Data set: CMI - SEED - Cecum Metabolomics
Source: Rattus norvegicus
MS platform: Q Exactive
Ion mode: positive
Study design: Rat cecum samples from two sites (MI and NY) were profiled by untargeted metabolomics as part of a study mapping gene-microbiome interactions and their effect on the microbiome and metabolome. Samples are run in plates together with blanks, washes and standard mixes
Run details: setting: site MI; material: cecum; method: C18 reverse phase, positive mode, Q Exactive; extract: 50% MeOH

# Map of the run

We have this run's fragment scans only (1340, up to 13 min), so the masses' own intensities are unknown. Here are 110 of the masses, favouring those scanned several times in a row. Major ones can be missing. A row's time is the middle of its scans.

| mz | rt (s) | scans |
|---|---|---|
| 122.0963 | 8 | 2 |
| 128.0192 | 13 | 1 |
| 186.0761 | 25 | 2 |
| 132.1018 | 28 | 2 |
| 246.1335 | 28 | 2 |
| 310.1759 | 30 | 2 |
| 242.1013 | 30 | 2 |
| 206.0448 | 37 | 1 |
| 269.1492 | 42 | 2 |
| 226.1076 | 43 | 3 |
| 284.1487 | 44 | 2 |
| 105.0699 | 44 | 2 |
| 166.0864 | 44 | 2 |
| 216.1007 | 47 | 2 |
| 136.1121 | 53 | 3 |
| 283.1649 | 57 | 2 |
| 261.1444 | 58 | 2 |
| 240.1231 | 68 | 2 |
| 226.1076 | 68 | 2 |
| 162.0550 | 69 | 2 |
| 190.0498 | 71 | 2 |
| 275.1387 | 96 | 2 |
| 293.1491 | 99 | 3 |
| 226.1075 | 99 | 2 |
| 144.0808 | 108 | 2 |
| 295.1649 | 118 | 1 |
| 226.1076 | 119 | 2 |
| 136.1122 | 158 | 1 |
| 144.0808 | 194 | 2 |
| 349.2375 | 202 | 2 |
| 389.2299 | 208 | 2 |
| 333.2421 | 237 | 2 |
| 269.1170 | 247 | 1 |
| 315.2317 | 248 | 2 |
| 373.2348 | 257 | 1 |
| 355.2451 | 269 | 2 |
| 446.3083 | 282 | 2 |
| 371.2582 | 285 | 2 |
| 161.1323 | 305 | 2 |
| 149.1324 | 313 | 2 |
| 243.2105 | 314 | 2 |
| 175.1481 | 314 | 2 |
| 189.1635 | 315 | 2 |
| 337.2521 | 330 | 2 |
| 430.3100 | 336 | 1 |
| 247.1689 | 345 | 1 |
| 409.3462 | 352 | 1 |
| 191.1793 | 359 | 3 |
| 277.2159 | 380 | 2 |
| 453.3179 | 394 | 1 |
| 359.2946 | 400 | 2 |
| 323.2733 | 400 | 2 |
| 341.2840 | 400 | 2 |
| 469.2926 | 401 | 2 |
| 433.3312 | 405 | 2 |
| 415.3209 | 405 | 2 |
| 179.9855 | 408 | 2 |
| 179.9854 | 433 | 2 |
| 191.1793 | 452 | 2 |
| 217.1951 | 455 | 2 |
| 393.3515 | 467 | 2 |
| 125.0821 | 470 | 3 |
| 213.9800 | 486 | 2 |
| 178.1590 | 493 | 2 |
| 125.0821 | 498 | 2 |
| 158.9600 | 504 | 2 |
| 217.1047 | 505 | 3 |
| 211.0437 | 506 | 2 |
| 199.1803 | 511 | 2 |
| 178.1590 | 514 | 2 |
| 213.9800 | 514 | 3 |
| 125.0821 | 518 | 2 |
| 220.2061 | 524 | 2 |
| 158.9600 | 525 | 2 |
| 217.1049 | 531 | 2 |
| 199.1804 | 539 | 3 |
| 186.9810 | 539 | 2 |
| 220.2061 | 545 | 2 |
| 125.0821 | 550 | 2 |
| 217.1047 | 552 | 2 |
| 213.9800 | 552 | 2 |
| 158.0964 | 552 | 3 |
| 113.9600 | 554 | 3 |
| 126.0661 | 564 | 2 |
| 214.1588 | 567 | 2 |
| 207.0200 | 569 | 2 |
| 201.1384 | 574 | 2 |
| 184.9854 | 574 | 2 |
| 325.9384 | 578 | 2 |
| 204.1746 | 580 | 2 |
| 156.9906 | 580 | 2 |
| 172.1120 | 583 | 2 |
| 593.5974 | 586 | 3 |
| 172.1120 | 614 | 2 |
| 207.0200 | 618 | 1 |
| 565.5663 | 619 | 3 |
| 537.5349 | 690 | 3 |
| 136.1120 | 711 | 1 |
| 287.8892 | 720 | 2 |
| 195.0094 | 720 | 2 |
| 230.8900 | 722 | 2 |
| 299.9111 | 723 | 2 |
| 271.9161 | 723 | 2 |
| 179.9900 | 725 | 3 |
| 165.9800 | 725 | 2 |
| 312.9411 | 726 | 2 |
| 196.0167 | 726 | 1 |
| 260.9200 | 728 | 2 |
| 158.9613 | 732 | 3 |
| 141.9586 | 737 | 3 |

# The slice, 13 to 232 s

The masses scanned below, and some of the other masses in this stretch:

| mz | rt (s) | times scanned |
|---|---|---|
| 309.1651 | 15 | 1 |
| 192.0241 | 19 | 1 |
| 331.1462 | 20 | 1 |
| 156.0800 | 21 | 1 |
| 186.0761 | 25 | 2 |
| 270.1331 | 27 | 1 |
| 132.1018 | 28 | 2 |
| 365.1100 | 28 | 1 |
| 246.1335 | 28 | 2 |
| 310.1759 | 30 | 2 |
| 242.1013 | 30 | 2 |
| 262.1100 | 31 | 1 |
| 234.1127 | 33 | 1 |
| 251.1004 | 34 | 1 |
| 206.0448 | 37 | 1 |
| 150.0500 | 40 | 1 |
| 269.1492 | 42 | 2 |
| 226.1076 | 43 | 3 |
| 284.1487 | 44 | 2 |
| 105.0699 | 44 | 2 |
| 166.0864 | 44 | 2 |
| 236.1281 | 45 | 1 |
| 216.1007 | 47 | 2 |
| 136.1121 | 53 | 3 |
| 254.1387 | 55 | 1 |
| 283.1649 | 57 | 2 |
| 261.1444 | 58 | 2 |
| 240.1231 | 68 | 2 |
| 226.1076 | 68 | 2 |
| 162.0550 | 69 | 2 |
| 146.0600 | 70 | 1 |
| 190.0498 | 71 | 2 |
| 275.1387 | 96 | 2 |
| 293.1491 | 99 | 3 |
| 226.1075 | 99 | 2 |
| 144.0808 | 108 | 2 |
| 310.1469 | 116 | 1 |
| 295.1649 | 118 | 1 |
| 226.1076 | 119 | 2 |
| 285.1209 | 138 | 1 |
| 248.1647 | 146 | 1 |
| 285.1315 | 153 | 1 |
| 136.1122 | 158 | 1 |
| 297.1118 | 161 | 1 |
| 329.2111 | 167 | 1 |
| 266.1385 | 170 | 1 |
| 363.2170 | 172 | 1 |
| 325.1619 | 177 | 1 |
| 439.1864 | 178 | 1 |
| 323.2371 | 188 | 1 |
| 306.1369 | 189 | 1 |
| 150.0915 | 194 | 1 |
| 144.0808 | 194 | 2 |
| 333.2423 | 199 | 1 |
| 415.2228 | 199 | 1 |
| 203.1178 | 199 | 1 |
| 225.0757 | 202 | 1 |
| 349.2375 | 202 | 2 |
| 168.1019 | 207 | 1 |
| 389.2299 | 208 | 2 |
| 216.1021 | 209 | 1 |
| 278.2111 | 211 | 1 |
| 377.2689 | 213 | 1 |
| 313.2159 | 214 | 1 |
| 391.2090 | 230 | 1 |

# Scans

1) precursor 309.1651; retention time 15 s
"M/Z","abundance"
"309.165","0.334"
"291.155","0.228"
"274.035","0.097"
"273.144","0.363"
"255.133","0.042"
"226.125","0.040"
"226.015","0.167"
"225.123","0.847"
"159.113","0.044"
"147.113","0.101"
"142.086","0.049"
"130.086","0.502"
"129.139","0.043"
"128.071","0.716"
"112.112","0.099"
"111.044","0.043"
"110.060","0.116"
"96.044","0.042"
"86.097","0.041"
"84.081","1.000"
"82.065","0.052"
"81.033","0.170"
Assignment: [M+H]+ of C12H24N2O7. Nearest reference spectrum fructosyl-lysine, NC(CCCCNCC(=O)C(O)C(O)C(O)CO)C(=O)O; the fit is partial, so an isomer is as likely.
Peaks:
- 309.165 C12H25N2O7+ (precursor)
- 291.155 C12H23N2O6+ (loss of H2O)
- 273.144 C12H21N2O5+ (loss of 2 H2O)
- 255.133 C12H19N2O4+ (loss of 3 H2O)
- 225.123 C11H17N2O3+
- 159.113 C7H15N2O2+ (loss of C5H10O5)
- 147.113 C6H15N2O2+ (loss of C6H10O5)
- 130.086 C6H12NO2+ (loss of C6H13NO5)
- 128.071 C6H10NO2+ (loss of C6H15NO5)
- 111.044 C6H7O2+
- 110.060 C6H8NO+
- 96.044 C5H6NO+
- 86.097 C5H12N+
- 84.081 C5H10N+
- 82.065 C5H8N+
- 81.033 C5H5O+

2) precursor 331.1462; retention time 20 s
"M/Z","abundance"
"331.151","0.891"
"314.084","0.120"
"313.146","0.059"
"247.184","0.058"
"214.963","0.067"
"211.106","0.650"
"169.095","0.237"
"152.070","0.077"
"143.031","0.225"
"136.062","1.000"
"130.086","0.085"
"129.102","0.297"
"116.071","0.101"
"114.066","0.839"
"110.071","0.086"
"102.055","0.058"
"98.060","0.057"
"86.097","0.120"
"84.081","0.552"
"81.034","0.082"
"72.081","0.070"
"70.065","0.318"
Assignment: Appears at about the same time as scan 1, and together they fit one molecule, C12H24N2O7, as [M+H]+ there and [M+Na]+ here. Going by this scan only: Small ions: 136.062 C5H6N5+, 130.086 C6H12NO2+, 129.102 C6H13N2O+, 116.071 C5H10NO2+, 114.066 C4H8N3O+, 110.071 C5H8N3+, 102.055 C4H8NO2+, 98.060 C5H8NO+, 86.097 C5H12N+, 84.081 C5H10N+, 81.034 C5H5O+, 72.081 C4H10N+, 70.065 C4H8N+. Commonly read as 136.062 (protonated adenine), 84.081 (lysine or pipecolate immonium), 70.065 (proline immonium), though other structures fit.

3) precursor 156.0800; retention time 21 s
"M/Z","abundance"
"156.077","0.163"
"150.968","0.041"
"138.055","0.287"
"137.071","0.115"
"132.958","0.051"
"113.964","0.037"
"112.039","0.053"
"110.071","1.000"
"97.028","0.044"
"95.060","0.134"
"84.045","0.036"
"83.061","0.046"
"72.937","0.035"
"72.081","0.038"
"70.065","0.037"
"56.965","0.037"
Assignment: Unknown.

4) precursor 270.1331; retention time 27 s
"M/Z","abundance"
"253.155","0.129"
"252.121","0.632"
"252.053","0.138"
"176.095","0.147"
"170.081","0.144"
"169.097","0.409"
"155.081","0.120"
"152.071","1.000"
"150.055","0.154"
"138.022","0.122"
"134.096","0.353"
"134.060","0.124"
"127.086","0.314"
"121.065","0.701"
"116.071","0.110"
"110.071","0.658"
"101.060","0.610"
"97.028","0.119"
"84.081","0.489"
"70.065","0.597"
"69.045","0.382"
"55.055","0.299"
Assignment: Ion formula probably C13H20NO5+. Another ion of the same compound would help confirm this. Confidence 0.87.
Peaks:
- 170.081 C8H12NO3+ (loss of C5H8O2)
- 152.071 C8H10NO2+ (loss of C5H10O3)
- 150.055 C8H8NO2+ (loss of C5H12O3)
- 134.096 C9H12N+ (loss of C4H8O5)
- 134.060 C8H8NO+ (loss of C5H12O4)
- 121.065 C8H9O+ (loss of C5H11NO4)
- 116.071 C5H10NO2+ (loss of C8H10O3)
- 101.060 C5H9O2+ (loss of C8H11NO3)
- 97.028 C5H5O2+ (loss of C8H15NO3)
- 84.081 C5H10N+ (loss of C8H10O5)
- 70.065 C4H8N+
- 55.055 C4H7+

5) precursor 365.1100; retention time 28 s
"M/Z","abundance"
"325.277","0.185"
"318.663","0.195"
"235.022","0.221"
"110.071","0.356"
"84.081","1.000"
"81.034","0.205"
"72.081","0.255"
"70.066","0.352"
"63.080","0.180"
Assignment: Tentative formulas, best first: C16H21N4O2S2+ 0.35. Small ions: 110.071 C5H8N3+, 84.081 C5H10N+, 81.034 C5H5O+, 72.081 C4H10N+, 70.066 C4H8N+. Commonly read as 110.071 (histidine immonium), 84.081 (lysine or pipecolate immonium), 70.066 (proline immonium), though other structures fit.

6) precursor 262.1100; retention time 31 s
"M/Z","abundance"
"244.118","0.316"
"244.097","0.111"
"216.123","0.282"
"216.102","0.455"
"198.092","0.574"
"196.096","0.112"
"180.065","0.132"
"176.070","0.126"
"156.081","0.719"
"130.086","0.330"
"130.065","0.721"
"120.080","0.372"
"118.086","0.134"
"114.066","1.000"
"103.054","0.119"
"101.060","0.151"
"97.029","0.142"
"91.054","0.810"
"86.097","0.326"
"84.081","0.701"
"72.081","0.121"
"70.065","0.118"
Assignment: Small ions: 156.081 C11H10N+, 130.086 C6H12NO2+, 130.065 C9H8N+, 120.080 C8H10N+, 118.086 C5H12NO2+, 103.054 C8H7+, 101.060 C5H9O2+, 97.029 C5H5O2+, 91.054 C7H7+, 86.097 C5H12N+, 84.081 C5H10N+, 72.081 C4H10N+, 70.065 C4H8N+. Commonly read as 130.065 (indole methylene), 120.080 (phenylalanine immonium), 91.054 (benzyl or tropylium), though other structures fit.

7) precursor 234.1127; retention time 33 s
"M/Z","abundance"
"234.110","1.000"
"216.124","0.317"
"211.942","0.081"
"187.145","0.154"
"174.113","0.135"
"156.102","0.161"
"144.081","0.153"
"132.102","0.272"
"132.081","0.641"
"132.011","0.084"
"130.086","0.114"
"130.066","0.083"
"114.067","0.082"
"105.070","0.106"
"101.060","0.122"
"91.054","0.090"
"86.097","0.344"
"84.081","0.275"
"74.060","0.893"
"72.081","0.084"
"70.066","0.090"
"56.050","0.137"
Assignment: Tentative formulas, best first: C13H16NO3+ 0.78. The first would be C13H15NO3 as [M+H]+. Assuming C13H16NO3+: fragment formulas: 144.081 C10H10N+, 132.081 C9H10N+, 130.086 C6H12NO2+, 130.066 C9H8N+, 105.070 C8H9+, 101.060 C5H9O2+, 91.054 C7H7+, 86.097 C5H12N+, 84.081 C5H10N+, 74.060 C3H8NO+, 72.081 C4H10N+, 70.066 C4H8N+, 56.050 C3H6N+. Losses from the precursor: C5H7NO3 to 105.070.

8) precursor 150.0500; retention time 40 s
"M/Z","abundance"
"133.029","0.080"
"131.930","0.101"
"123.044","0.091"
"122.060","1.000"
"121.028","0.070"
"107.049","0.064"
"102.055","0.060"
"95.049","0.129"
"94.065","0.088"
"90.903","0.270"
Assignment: Not annotated.

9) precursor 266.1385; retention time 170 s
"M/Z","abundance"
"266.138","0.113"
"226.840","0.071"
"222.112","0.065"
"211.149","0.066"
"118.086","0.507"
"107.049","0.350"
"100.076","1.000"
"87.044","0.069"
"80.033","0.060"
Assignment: Ion formula C14H20NO4+; adduct and structure open. Confidence 1.00.
Peaks:
- 266.138 C14H20NO4+ (precursor)
- 222.112 C12H16NO3+ (loss of C2H4O)
- 118.086 C5H12NO2+ (loss of C9H8O2)
- 107.049 C7H7O+ (loss of C7H13NO3)
- 100.076 C5H10NO+ (loss of C9H10O3)
- 87.044 C4H7O2+ (loss of C10H13NO2)

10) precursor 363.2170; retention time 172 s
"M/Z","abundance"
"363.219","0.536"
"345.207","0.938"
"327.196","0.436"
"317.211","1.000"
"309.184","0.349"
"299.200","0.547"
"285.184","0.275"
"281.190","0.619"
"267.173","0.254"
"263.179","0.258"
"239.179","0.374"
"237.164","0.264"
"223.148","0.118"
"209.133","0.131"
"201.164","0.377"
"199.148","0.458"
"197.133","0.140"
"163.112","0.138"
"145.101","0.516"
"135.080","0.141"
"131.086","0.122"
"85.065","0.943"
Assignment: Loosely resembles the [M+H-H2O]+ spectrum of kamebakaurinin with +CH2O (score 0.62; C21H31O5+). Tentative formulas, best first: C21H31O5+ 0.89. The first would be C21H30O5 as [M+H]+. Assuming C21H31O5+: peaks explained: 345.207 C21H29O4+, 327.196 C21H27O3+, 317.211 C20H29O3+, 309.184 C21H25O2+, 299.200 C20H27O2+, 285.184 C19H25O2+, 281.190 C20H25O+, 267.173 C19H23O+, 263.179 C20H23+, 239.179 C18H23+, 237.164 C18H21+, 201.164 C15H21+, 199.148 C15H19+, 197.133 C15H17+, 163.112 C11H15O+, 145.101 C11H13+, 135.080 C9H11O+, 131.086 C10H11+, 85.065 C5H9O+. Losses from the precursor: H2O to 345.207, 2 H2O to 327.196, CH2O2 to 317.211, C6H10O5 to 201.164.

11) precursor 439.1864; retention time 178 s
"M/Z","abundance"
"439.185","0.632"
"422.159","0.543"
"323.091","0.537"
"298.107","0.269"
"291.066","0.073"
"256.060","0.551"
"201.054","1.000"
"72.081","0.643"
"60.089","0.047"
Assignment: Ion formula probably C24H27N2O6+. Confidence 0.88.
Peaks:
- 439.185 C24H27N2O6+ (precursor)
- 422.159 C24H24NO6+ (loss of NH3)
- 323.091 C19H15O5+ (loss of C5H12N2O)
- 298.107 C17H16NO4+ (loss of C7H11NO2)
- 256.060 C14H10NO4+ (loss of C10H17NO2)
- 201.054 C12H9O3+
- 72.081 C4H10N+

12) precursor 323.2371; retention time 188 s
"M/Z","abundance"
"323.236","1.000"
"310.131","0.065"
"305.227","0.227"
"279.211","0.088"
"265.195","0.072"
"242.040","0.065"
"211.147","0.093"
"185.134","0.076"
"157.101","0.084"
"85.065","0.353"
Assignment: Level 4: C23H31O+.
Peaks:
- 323.236 C23H31O+ (precursor)
- 305.227 C23H29+ (loss of H2O)
- 279.211 C21H27+ (loss of C2H4O)
- 265.195 C20H25+ (loss of C3H6O)
- 157.101 C12H13+ (loss of C11H18O)
- 85.065 C5H9O+

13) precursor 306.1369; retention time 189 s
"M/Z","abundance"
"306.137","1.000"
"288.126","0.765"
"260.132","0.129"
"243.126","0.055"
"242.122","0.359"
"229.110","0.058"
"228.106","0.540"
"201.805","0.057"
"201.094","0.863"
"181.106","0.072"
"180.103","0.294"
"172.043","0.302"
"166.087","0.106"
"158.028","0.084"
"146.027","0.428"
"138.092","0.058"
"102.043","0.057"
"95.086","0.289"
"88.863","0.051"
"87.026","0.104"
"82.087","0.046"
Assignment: Likely formula C13H23NO5S ([M+H]+, ion C13H24NO5S+). Confidence 0.99.
Peaks:
- 306.137 C13H24NO5S+ (precursor)
- 288.126 C13H22NO4S+ (loss of H2O)
- 260.132 C12H22NO3S+ (loss of CH2O2)
- 228.106 C11H18NO2S+ (loss of C2H6O3)
- 201.094 C10H17O2S+ (loss of C3H7NO3)
- 180.103 C10H14NO2+
- 172.043 C7H10NO2S+ (loss of C6H14O3)
- 166.087 C9H12NO2+
- 158.028 C6H8NO2S+ (loss of C7H16O3)
- 146.027 C5H8NO2S+ (loss of C8H16O3)
- 138.092 C8H12NO+ (loss of C5H12O4S)
- 95.086 C7H11+
- 87.026 C4H7S+

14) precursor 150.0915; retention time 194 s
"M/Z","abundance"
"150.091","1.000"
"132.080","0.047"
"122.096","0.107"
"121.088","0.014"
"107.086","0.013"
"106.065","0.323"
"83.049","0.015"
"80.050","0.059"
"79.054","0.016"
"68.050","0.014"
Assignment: Ion formula C9H12NO+; adduct and structure open. Confidence 1.00.
Peaks:
- 150.091 C9H12NO+ (precursor)
- 132.080 C9H10N+ (loss of H2O)
- 122.096 C8H12N+ (loss of CO)
- 106.065 C7H8N+ (loss of C2H4O)
- 83.049 C5H7O+ (loss of C4H5N)
- 80.050 C5H6N+ (loss of C4H6O)
- 79.054 C6H7+ (loss of C3H5NO)
- 68.050 C4H6N+ (loss of C5H6O)

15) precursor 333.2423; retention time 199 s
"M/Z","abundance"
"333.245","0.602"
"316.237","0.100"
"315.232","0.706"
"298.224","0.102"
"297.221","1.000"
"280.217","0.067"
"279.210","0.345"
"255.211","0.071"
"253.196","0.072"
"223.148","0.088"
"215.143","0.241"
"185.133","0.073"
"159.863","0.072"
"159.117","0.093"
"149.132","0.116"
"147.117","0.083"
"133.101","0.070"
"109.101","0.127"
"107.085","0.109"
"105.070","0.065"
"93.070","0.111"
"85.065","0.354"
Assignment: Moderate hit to Alfaxalone, CC(=O)C1CCC2C3CCC4CC(O)CCC4(C)C3C(=O)CC12C; C21H32O3 as [M+H]+. The formula is firmer than the structure.
Peaks:
- 333.245 C21H33O3+ (precursor)
- 315.232 C21H31O2+ (loss of H2O)
- 297.221 C21H29O+ (loss of 2 H2O)
- 279.210 C21H27+ (loss of 3 H2O)
- 255.211 C19H27+ (loss of C2H6O3)
- 215.143 C15H19O+ (loss of C6H14O2)
- 185.133 C14H17+ (loss of C7H16O3)
- 159.117 C12H15+ (loss of C9H18O3)
- 149.132 C11H17+ (loss of C10H16O3)
- 147.117 C11H15+ (loss of C10H18O3)
- 133.101 C10H13+
- 109.101 C8H13+
- 107.085 C8H11+
- 105.070 C8H9+
- 93.070 C7H9+
- 85.065 C5H9O+

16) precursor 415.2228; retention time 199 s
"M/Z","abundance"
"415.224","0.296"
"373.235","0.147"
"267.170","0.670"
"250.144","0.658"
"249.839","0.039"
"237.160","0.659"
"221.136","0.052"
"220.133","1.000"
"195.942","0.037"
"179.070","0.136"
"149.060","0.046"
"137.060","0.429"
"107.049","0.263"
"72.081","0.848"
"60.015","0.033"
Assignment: Likely formula C23H30N2O5 ([M+H]+, ion C23H31N2O5+). Confidence 0.97.
Candidates for C23H30N2O5 [M+H]+, with the chance of each:
- COc1cc(CCC(=O)NCCCCNC(=O)CCc2ccc(O)cc2)ccc1O (in silico) 20%
- not listed 80%
Peaks:
- 415.224 C23H31N2O5+ (precursor)
- 267.170 C14H23N2O3+ (loss of C9H8O2)
- 250.144 C14H20NO3+ (loss of C9H11NO2)
- 237.160 C13H21N2O2+ (loss of C10H10O3)
- 220.133 C13H18NO2+ (loss of C10H13NO3)
- 179.070 C10H11O3+
- 149.060 C9H9O2+
- 137.060 C8H9O2+
- 107.049 C7H7O+
- 72.081 C4H10N+

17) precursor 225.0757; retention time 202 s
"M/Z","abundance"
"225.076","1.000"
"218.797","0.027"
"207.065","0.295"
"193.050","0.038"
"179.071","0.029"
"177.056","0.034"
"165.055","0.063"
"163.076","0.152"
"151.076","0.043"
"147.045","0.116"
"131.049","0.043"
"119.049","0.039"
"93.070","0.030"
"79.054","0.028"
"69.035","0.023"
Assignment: Likely formula C11H12O5 ([M+H]+, ion C11H13O5+). Confidence 0.94.
Candidates for C11H12O5 [M+H]+, with the chance of each:
- Multiforisin A, CC=Cc1oc(=O)c(CO)c(OC)c1C=O 27%
- Erinaceolactone F, COc1cc2c(c(O)c1CCO)COC2=O 13%
- not listed 60%
Peaks:
- 225.076 C11H13O5+ (precursor)
- 207.065 C11H11O4+ (loss of H2O)
- 193.050 C10H9O4+ (loss of CH4O)
- 165.055 C9H9O3+ (loss of C2H4O2)
- 163.076 C10H11O2+ (loss of CH2O3)
- 151.076 C9H11O2+ (loss of C2H2O3)
- 147.045 C9H7O2+ (loss of C2H6O3)
- 131.049 C9H7O+ (loss of C2H6O4)
- 119.049 C8H7O+ (loss of C3H6O4)
- 93.070 C7H9+ (loss of C4H4O5)
- 79.054 C6H7+ (loss of C5H6O5)

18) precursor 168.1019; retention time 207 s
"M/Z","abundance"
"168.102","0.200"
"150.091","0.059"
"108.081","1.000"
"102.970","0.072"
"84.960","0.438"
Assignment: Likely formula C9H13NO2 ([M+H]+, ion C9H14NO2+). Confidence 0.99.
Peaks:
- 168.102 C9H14NO2+ (precursor)
- 150.091 C9H12NO+ (loss of H2O)
- 108.081 C7H10N+ (loss of C2H4O2)

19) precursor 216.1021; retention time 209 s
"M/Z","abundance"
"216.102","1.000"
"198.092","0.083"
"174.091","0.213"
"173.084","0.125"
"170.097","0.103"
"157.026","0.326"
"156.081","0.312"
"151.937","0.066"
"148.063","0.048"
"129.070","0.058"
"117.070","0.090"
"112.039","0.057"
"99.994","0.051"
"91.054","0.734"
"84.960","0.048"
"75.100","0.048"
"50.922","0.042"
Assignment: Ion formula C13H14NO2+; adduct and structure open. Confidence 0.99.
Peaks:
- 216.102 C13H14NO2+ (precursor)
- 198.092 C13H12NO+ (loss of H2O)
- 174.091 C11H12NO+ (loss of C2H2O)
- 173.084 C11H11NO+•
- 170.097 C12H12N+ (loss of CH2O2)
- 156.081 C11H10N+ (loss of C2H4O2)
- 129.070 C10H9+ (loss of C3H5NO2)
- 117.070 C9H9+ (loss of C4H5NO2)
- 112.039 C5H6NO2+ (loss of C8H8)
- 91.054 C7H7+ (loss of C6H7NO2)

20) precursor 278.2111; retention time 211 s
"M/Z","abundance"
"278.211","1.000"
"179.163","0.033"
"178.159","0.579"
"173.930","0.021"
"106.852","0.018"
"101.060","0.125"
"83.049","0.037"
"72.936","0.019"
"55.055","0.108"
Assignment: Ion formula C17H28NO2+; adduct and structure open. Confidence 1.00.
Peaks:
- 278.211 C17H28NO2+ (precursor)
- 178.159 C12H20N+ (loss of C5H8O2)
- 101.060 C5H9O2+ (loss of C12H19N)
- 83.049 C5H7O+ (loss of C12H21NO)
- 55.055 C4H7+

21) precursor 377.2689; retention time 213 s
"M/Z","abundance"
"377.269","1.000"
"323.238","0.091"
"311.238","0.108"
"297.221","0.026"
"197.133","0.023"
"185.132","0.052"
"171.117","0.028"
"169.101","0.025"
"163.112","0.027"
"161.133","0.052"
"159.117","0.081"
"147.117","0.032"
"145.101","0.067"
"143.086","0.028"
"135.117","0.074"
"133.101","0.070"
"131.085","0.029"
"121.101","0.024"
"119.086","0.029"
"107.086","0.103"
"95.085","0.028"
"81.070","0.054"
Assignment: Ion formula C23H37O4+; adduct and structure open. Confidence 1.00.
Peaks:
- 377.269 C23H37O4+ (precursor)
- 323.238 C23H31O+ (loss of 3 H2O)
- 311.238 C22H31O+
- 297.221 C21H29O+
- 197.133 C15H17+
- 185.132 C14H17+ (loss of C9H20O4)
- 171.117 C13H15+
- 169.101 C13H13+
- 163.112 C11H15O+
- 161.133 C12H17+
- 159.117 C12H15+
- 147.117 C11H15+
- 145.101 C11H13+
- 143.086 C11H11+
- 135.117 C10H15+
- 133.101 C10H13+
- 131.085 C10H11+
- 121.101 C9H13+
- 119.086 C9H11+
- 107.086 C8H11+
- 95.085 C7H11+
- 81.070 C6H9+

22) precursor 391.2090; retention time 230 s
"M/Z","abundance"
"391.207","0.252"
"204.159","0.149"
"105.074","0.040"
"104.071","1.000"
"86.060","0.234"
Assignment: Small ions: 104.071 C4H10NO2+, 86.060 C4H8NO+.

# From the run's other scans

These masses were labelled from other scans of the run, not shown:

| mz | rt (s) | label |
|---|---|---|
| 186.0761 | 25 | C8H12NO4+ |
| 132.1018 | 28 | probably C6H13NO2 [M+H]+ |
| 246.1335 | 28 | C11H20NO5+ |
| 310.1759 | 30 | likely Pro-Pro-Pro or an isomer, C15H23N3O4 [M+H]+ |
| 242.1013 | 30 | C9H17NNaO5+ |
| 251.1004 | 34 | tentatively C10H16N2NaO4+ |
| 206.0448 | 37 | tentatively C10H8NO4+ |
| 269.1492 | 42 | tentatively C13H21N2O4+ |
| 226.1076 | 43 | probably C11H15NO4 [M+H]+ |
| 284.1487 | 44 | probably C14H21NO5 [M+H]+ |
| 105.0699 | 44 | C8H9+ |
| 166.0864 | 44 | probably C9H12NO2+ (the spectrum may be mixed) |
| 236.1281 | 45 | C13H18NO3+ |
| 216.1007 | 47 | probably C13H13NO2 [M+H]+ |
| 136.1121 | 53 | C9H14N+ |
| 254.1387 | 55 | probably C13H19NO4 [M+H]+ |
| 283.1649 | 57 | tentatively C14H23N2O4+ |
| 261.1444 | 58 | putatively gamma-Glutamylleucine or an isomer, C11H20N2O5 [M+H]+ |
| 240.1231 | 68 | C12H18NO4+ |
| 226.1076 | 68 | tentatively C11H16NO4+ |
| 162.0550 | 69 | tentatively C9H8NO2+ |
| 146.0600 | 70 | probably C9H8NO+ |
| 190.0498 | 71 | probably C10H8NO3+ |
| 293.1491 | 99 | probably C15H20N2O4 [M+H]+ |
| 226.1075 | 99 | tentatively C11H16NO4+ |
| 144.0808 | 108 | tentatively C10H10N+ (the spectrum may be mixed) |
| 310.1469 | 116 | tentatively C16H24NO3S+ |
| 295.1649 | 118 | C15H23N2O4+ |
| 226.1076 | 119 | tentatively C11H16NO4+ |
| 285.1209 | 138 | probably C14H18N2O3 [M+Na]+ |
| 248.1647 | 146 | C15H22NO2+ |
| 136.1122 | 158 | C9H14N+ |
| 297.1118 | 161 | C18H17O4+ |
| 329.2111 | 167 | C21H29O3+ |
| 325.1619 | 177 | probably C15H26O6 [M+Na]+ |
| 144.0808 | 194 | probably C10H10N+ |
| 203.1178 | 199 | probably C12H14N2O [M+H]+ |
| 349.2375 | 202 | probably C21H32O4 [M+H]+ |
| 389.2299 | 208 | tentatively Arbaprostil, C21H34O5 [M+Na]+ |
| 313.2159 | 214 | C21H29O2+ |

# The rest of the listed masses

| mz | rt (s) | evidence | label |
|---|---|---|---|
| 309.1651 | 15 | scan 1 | tentatively fructosyl-lysine or an isomer, C12H24N2O7 [M+H]+ |
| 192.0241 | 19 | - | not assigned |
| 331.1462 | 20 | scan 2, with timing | probably [M+Na]+ of the molecule that gives 309.1651 (tentatively fructosyl-lysine or an isomer) |
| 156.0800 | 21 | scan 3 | not assigned |
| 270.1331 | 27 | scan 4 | tentatively C13H20NO5+ |
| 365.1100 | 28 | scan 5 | not assigned |
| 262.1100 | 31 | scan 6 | not assigned |
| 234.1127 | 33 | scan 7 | not assigned |
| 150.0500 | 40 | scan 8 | not assigned |
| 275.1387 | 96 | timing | probably [M+H-H2O]+ of the molecule that gives 293.1491 (C15H20N2O4) |
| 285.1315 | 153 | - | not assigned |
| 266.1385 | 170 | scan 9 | C14H20NO4+ |
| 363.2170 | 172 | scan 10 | not assigned |
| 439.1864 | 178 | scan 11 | tentatively C24H27N2O6+ |
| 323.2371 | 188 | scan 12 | C23H31O+ |
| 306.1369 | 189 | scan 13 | probably C13H23NO5S [M+H]+ |
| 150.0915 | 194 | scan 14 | C9H12NO+ |
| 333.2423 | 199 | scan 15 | tentatively Alfaxalone or an isomer, C21H32O3 [M+H]+ |
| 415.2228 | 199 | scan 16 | probably C23H30N2O5 [M+H]+ |
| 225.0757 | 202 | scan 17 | probably C11H12O5 [M+H]+ |
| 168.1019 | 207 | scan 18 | probably C9H13NO2 [M+H]+ |
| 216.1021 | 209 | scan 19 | C13H14NO2+ |
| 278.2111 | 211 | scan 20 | C17H28NO2+ |
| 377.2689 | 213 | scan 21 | C23H37O4+ |
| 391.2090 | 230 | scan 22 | not assigned |

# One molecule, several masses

- At 15 s, 2 masses probably come from one molecule, tentatively fructosyl-lysine or an isomer (C12H24N2O7): 309.1651 [M+H]+ and 331.1462 [M+Na]+.
- At 99 s, 2 masses probably come from one molecule, C15H20N2O4: 293.1491 [M+H]+ and 275.1387 [M+H-H2O]+.